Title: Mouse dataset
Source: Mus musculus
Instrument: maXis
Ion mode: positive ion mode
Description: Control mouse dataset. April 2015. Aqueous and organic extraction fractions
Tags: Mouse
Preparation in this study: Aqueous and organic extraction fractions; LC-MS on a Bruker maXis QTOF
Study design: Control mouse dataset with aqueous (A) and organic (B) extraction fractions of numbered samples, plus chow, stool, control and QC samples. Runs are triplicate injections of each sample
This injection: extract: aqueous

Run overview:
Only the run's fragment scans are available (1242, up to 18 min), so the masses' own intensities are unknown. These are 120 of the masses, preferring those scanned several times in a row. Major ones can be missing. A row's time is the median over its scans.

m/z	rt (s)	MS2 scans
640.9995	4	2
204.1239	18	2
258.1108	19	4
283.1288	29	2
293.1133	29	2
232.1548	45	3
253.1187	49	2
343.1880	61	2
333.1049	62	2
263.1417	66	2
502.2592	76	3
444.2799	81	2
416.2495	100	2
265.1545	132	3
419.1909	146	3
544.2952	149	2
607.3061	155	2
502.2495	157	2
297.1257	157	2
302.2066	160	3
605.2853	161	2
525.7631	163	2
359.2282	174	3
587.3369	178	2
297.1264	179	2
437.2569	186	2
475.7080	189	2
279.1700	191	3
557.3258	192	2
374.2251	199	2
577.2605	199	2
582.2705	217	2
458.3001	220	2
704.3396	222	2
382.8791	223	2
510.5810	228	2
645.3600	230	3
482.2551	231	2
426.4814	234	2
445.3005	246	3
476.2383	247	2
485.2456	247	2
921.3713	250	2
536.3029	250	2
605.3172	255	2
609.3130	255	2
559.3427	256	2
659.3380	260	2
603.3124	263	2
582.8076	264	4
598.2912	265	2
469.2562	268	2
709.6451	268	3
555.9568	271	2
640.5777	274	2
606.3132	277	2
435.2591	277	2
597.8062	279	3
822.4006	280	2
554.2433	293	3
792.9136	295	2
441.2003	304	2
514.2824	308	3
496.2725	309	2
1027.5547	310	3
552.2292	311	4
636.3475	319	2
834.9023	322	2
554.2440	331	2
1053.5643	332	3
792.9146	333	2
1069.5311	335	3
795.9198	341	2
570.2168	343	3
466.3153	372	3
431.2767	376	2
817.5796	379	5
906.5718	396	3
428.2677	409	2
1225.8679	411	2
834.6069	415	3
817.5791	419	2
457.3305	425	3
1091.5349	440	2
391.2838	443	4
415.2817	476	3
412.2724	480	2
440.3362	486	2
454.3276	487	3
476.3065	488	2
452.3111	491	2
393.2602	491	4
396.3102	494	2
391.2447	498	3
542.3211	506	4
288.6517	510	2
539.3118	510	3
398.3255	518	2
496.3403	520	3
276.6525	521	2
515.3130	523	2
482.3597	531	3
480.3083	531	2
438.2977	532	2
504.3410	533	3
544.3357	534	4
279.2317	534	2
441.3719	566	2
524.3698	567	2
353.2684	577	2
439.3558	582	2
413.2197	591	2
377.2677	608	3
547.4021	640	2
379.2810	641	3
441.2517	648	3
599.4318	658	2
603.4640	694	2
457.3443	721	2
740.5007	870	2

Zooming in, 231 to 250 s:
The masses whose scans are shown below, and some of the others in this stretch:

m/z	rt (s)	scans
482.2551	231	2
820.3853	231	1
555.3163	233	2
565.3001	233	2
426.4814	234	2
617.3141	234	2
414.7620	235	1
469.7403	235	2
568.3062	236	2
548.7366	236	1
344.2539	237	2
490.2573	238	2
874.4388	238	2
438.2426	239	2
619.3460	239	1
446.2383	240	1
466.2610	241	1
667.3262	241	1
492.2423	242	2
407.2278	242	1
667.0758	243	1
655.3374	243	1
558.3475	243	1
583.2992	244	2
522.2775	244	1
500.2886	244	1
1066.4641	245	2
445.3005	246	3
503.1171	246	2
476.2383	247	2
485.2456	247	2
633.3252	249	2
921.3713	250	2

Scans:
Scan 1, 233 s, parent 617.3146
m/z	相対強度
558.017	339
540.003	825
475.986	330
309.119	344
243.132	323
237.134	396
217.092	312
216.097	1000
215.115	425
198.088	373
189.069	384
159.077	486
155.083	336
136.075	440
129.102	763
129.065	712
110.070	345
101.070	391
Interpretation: Tentative composition C31H45N4O9+. This ion alone may not settle the call.
Assigned peaks: 243.132: C11H19N2O4+; 217.092: C7H13N4O4+; 216.097: C8H14N3O4+; 189.069: C15H9+; 159.077: C6H11N2O3+; 136.075: C8H10NO+; 129.102: C6H13N2O+; 129.065: C5H9N2O2+; 110.070: C5H8N3+; 101.070: C4H9N2O+

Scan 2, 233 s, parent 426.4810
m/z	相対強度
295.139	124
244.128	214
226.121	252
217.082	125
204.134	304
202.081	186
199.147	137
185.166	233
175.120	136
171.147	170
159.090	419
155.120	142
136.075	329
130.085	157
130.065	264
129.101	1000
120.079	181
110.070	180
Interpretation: Low-mass fragments fit 130.065 C9H8N+. Commonly read as 130.065 (indole methylene), though other structures fit.

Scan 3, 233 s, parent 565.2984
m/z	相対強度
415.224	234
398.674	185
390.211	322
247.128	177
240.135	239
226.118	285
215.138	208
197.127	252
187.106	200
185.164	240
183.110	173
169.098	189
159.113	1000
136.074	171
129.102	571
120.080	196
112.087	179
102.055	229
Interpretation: Low-mass fragments fit 102.055 C4H8NO2+.

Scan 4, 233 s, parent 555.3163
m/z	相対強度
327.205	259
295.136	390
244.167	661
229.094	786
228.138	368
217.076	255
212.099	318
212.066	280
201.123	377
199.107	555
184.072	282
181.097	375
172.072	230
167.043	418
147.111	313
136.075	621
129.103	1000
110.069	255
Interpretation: Low-mass fragments fit 147.111 C6H15N2O2+, 129.103 C6H13N2O+.

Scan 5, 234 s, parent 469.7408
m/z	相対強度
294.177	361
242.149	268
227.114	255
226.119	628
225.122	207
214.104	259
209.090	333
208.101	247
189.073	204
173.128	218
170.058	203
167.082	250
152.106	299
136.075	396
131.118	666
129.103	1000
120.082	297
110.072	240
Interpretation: Low-mass fragments fit 129.103 C6H13N2O+.

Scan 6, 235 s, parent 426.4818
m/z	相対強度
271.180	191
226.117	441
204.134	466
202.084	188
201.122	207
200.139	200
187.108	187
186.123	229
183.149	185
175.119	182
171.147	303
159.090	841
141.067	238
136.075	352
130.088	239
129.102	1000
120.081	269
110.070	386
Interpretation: Low-mass fragments fit 120.081 C8H10N+. Commonly read as 120.081 (phenylalanine immonium), though other structures fit.

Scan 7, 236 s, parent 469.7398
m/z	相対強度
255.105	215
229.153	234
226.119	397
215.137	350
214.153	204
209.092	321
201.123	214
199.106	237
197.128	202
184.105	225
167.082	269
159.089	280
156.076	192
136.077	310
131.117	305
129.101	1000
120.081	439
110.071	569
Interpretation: Low-mass fragments fit 120.081 C8H10N+. Commonly read as 120.081 (phenylalanine immonium), though other structures fit.

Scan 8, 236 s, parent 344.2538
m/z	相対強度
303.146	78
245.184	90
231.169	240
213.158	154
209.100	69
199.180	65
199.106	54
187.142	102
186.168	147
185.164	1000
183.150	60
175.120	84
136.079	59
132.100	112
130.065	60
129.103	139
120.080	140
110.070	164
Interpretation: Tentative composition C17H34N3O4+.
Chance of each structure for C17H33N3O4 [M+H]+: Val-Ile-Ile, CCC(C)C(NC(=O)C(NC(=O)C(N)C(C)C)C(C)CC)C(=O)O (0.10); Ile-Val-Leu, CCC(C)C(N)C(=O)NC(C(=O)NC(CC(C)C)C(=O)O)C(C)C (0.08); Leu-Val-Ile, CCC(C)C(NC(=O)C(NC(=O)C(N)CC(C)C)C(C)C)C(=O)O (0.06); Ile-Val-Ile, CCC(C)C(N)C(=O)NC(C(=O)NC(C(=O)O)C(C)CC)C(C)C (0.05); Val-Ile-Leu, CCC(C)C(NC(=O)C(N)C(C)C)C(=O)NC(CC(C)C)C(=O)O (0.04); not listed (0.67)
Assigned peaks: 245.184: C12H25N2O3+ (C5H9NO lost); 231.169: C11H23N2O3+ (C6H11NO lost); 213.158: C11H21N2O2+ (C6H13NO2 lost); 199.180: C11H23N2O+ (C6H11NO3 lost); 199.106: C9H15N2O3+ (C8H19NO lost); 185.164: C10H21N2O+ (C7H13NO3 lost); 183.150: C10H19N2O+ (C7H15NO3 lost); 130.065: C9H8N+; 129.103: C6H13N2O+; 120.080: C8H10N+; 110.070: C5H8N3+

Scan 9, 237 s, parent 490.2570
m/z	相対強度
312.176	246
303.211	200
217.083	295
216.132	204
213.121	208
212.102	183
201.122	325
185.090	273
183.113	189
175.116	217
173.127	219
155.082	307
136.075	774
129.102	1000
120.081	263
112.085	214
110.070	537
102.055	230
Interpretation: Low-mass fragments fit 120.081 C8H10N+, 102.055 C4H8NO2+. Commonly read as 120.081 (phenylalanine immonium), though other structures fit.

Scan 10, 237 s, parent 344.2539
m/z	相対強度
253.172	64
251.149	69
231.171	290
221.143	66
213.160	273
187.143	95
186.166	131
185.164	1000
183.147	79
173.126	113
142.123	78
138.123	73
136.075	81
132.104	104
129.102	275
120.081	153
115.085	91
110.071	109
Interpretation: Tentative composition C17H34N3O4+. This scan alone may not settle the call.
Chance of each structure for C17H33N3O4 [M+H]+: Val-Ile-Ile, CCC(C)C(NC(=O)C(NC(=O)C(N)C(C)C)C(C)CC)C(=O)O (0.07); Ile-Val-Leu, CCC(C)C(N)C(=O)NC(C(=O)NC(CC(C)C)C(=O)O)C(C)C (0.06); Leu-Val-Ile, CCC(C)C(NC(=O)C(NC(=O)C(N)CC(C)C)C(C)C)C(=O)O (0.05); Ile-Val-Ile, CCC(C)C(N)C(=O)NC(C(=O)NC(C(=O)O)C(C)CC)C(C)C (0.04); Val-Ile-Leu, CCC(C)C(NC(=O)C(N)C(C)C)C(=O)NC(CC(C)C)C(=O)O (0.03); not listed (0.75)
Assigned peaks: 231.171: C11H23N2O3+ (C6H11NO lost); 213.160: C11H21N2O2+ (C6H13NO2 lost); 187.143: C9H19N2O2+ (C8H15NO2 lost); 185.164: C10H21N2O+ (C7H13NO3 lost); 142.123: C8H16NO+; 136.075: C8H10NO+; 129.102: C6H13N2O+; 120.081: C8H10N+; 115.085: C5H11N2O+; 110.071: C5H8N3+

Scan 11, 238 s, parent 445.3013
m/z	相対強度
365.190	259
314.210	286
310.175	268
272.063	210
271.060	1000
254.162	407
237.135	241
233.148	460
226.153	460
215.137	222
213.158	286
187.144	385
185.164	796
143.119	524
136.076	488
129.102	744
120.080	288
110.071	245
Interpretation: Likely formula C21H40N4O6 ([M+H]+, ion C21H41N4O6+).
Assigned peaks: 314.210: C20H28NO2+; 233.148: C10H21N2O4+; 226.153: C11H20N3O2+; 215.137: C10H19N2O3+; 213.158: C11H21N2O2+; 187.144: C9H19N2O2+; 185.164: C10H21N2O+; 143.119: C7H15N2O+; 136.076: C8H10NO+; 129.102: C6H13N2O+; 120.080: C8H10N+; 110.071: C5H8N3+

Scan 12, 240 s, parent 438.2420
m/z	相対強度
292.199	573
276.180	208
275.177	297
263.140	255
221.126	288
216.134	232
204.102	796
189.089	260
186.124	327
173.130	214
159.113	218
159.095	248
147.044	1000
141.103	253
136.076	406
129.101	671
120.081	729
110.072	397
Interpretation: Tentative composition C25H32N3O4+. This scan alone may not settle the call.
Chance of each structure for C25H31N3O4 [M+H]+: Dicoumaroyl Spermidine, O=C(C=Cc1ccc(O)cc1)NCCCCNCCCNC(=O)C=Cc1ccc(O)cc1 (0.22); not listed (0.78)
Assigned peaks: 292.199: C16H26N3O2+ (C9H6O2 lost); 221.126: C12H17N2O2+; 216.134: C9H18N3O3+; 204.102: C12H14NO2+; 173.130: C13H17+; 159.113: C7H15N2O2+; 147.044: C9H7O2+; 141.103: C7H13N2O+; 136.076: C8H10NO+; 129.101: C6H13N2O+; 120.081: C8H10N+; 110.072: C5H8N3+

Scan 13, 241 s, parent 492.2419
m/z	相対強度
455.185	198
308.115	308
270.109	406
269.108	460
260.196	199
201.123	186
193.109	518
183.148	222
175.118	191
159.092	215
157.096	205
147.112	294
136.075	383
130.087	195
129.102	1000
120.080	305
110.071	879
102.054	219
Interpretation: Low-mass fragments fit 120.080 C8H10N+, 102.054 C4H8NO2+. Commonly read as 120.080 (phenylalanine immonium), though other structures fit.

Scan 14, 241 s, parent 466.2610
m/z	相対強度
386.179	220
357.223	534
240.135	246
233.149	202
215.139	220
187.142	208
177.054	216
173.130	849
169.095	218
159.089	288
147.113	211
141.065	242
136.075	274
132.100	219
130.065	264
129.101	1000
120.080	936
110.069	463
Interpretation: Low-mass fragments fit 130.065 C9H8N+. Commonly read as 130.065 (indole methylene), though other structures fit.

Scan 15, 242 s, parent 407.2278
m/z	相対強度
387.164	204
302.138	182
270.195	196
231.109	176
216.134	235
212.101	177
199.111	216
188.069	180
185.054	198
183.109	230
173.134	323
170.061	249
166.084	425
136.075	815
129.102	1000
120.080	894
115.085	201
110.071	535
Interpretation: Low-mass fragments fit 120.080 C8H10N+, 115.085 C5H11N2O+. Commonly read as 120.080 (phenylalanine immonium), though other structures fit.

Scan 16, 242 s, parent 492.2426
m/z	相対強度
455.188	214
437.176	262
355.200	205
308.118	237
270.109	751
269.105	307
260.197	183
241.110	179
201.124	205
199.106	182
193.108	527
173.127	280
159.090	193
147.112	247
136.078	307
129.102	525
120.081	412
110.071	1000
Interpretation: Tentative composition C23H34N5O7+. The call may need more than this one scan.
Assigned peaks: 355.200: C21H27N2O3+ (C2H7N3O4 lost); 308.118: C9H18N5O7+ (C14H16 lost); 260.197: C12H26N3O3+; 201.124: C9H17N2O3+; 173.127: C8H17N2O2+; 159.090: C10H11N2+; 147.112: C6H15N2O2+; 129.102: C6H13N2O+; 120.081: C8H10N+; 110.071: C5H8N3+

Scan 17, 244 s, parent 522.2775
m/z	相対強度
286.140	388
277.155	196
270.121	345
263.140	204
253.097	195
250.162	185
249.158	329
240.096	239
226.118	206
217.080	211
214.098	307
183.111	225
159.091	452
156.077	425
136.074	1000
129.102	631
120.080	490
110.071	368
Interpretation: Unknown.

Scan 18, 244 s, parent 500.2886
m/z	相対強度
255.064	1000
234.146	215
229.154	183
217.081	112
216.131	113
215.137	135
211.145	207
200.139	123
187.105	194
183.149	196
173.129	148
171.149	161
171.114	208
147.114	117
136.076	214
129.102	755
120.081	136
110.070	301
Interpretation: Low-mass fragments fit 120.081 C8H10N+.

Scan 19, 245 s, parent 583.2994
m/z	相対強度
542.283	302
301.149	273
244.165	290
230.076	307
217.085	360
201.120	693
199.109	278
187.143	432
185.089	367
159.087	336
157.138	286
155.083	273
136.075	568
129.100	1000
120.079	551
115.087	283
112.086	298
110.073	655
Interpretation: Low-mass fragments fit 115.087 C5H11N2O+.

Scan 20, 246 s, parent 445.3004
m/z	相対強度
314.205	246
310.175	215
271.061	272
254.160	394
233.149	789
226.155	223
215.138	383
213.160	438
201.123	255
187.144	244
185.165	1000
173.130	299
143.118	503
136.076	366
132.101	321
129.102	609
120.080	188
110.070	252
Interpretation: Likely formula C21H40N4O6 ([M+H]+, ion C21H41N4O6+).
Assigned peaks: 314.205: C15H28N3O4+ (C6H13NO2 lost); 254.160: C10H24NO6+ (C11H17N3 lost); 233.149: C10H21N2O4+; 226.155: C11H20N3O2+; 215.138: C10H19N2O3+; 213.160: C11H21N2O2+; 201.123: C9H17N2O3+; 187.144: C9H19N2O2+; 185.165: C10H21N2O+; 173.130: C13H17+; 143.118: C7H15N2O+; 136.076: C8H10NO+; 132.101: C6H14NO2+; 129.102: C6H13N2O+; 120.080: C8H10N+; 110.070: C5H8N3+

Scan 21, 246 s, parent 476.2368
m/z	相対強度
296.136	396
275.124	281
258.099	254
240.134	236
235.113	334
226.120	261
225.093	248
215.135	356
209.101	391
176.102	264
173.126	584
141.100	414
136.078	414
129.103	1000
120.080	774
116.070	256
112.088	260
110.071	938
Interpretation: Low-mass fragments fit 116.070 C5H10NO2+.

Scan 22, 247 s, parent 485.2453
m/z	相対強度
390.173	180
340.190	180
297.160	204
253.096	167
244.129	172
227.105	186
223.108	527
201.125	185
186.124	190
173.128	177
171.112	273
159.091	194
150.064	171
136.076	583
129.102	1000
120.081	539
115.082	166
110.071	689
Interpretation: Formula candidates: C27H37N2O4S+, score 0.08. Low-mass fragments fit 120.081 C8H10N+. Commonly read as 120.081 (phenylalanine immonium), though other structures fit.

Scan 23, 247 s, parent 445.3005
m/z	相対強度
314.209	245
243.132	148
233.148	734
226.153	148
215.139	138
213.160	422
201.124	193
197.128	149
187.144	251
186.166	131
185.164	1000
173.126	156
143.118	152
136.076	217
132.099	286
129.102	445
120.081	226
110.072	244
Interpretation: Likely formula C21H40N4O6 ([M+H]+, ion C21H41N4O6+).
Assigned peaks: 243.132: C11H19N2O4+; 233.148: C10H21N2O4+; 226.153: C11H20N3O2+; 215.139: C10H19N2O3+; 213.160: C11H21N2O2+; 201.124: C9H17N2O3+; 197.128: C10H17N2O2+; 187.144: C9H19N2O2+; 185.164: C10H21N2O+; 143.118: C7H15N2O+; 136.076: C8H10NO+; 129.102: C6H13N2O+; 120.081: C8H10N+; 110.072: C5H8N3+

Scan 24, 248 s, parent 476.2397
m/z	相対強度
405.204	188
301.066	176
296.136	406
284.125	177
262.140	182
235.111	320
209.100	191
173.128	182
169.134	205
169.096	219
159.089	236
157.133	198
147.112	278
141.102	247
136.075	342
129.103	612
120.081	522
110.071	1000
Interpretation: Low-mass fragments fit 169.134 C9H17N2O+, 129.103 C6H13N2O+, 120.081 C8H10N+. Commonly read as 120.081 (phenylalanine immonium), though other structures fit.

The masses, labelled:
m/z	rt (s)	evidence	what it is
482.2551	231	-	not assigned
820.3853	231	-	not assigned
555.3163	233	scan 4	not assigned
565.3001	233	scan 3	not assigned
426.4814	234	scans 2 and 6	not assigned
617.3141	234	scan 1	tentatively C31H45N4O9+
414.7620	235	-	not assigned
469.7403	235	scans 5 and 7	not assigned
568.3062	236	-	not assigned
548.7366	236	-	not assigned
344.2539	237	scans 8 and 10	tentatively C17H34N3O4+
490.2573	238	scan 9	not assigned
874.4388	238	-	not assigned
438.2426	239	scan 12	tentatively C25H32N3O4+
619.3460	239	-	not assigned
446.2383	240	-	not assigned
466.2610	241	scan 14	not assigned
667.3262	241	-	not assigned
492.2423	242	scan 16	tentatively C23H34N5O7+
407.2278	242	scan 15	not assigned
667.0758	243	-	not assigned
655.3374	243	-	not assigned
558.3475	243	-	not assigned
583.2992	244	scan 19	not assigned
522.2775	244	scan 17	not assigned
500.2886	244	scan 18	not assigned
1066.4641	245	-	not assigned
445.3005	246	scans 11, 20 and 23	probably C21H40N4O6 [M+H]+
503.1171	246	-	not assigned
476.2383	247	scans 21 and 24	not assigned
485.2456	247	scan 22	not assigned
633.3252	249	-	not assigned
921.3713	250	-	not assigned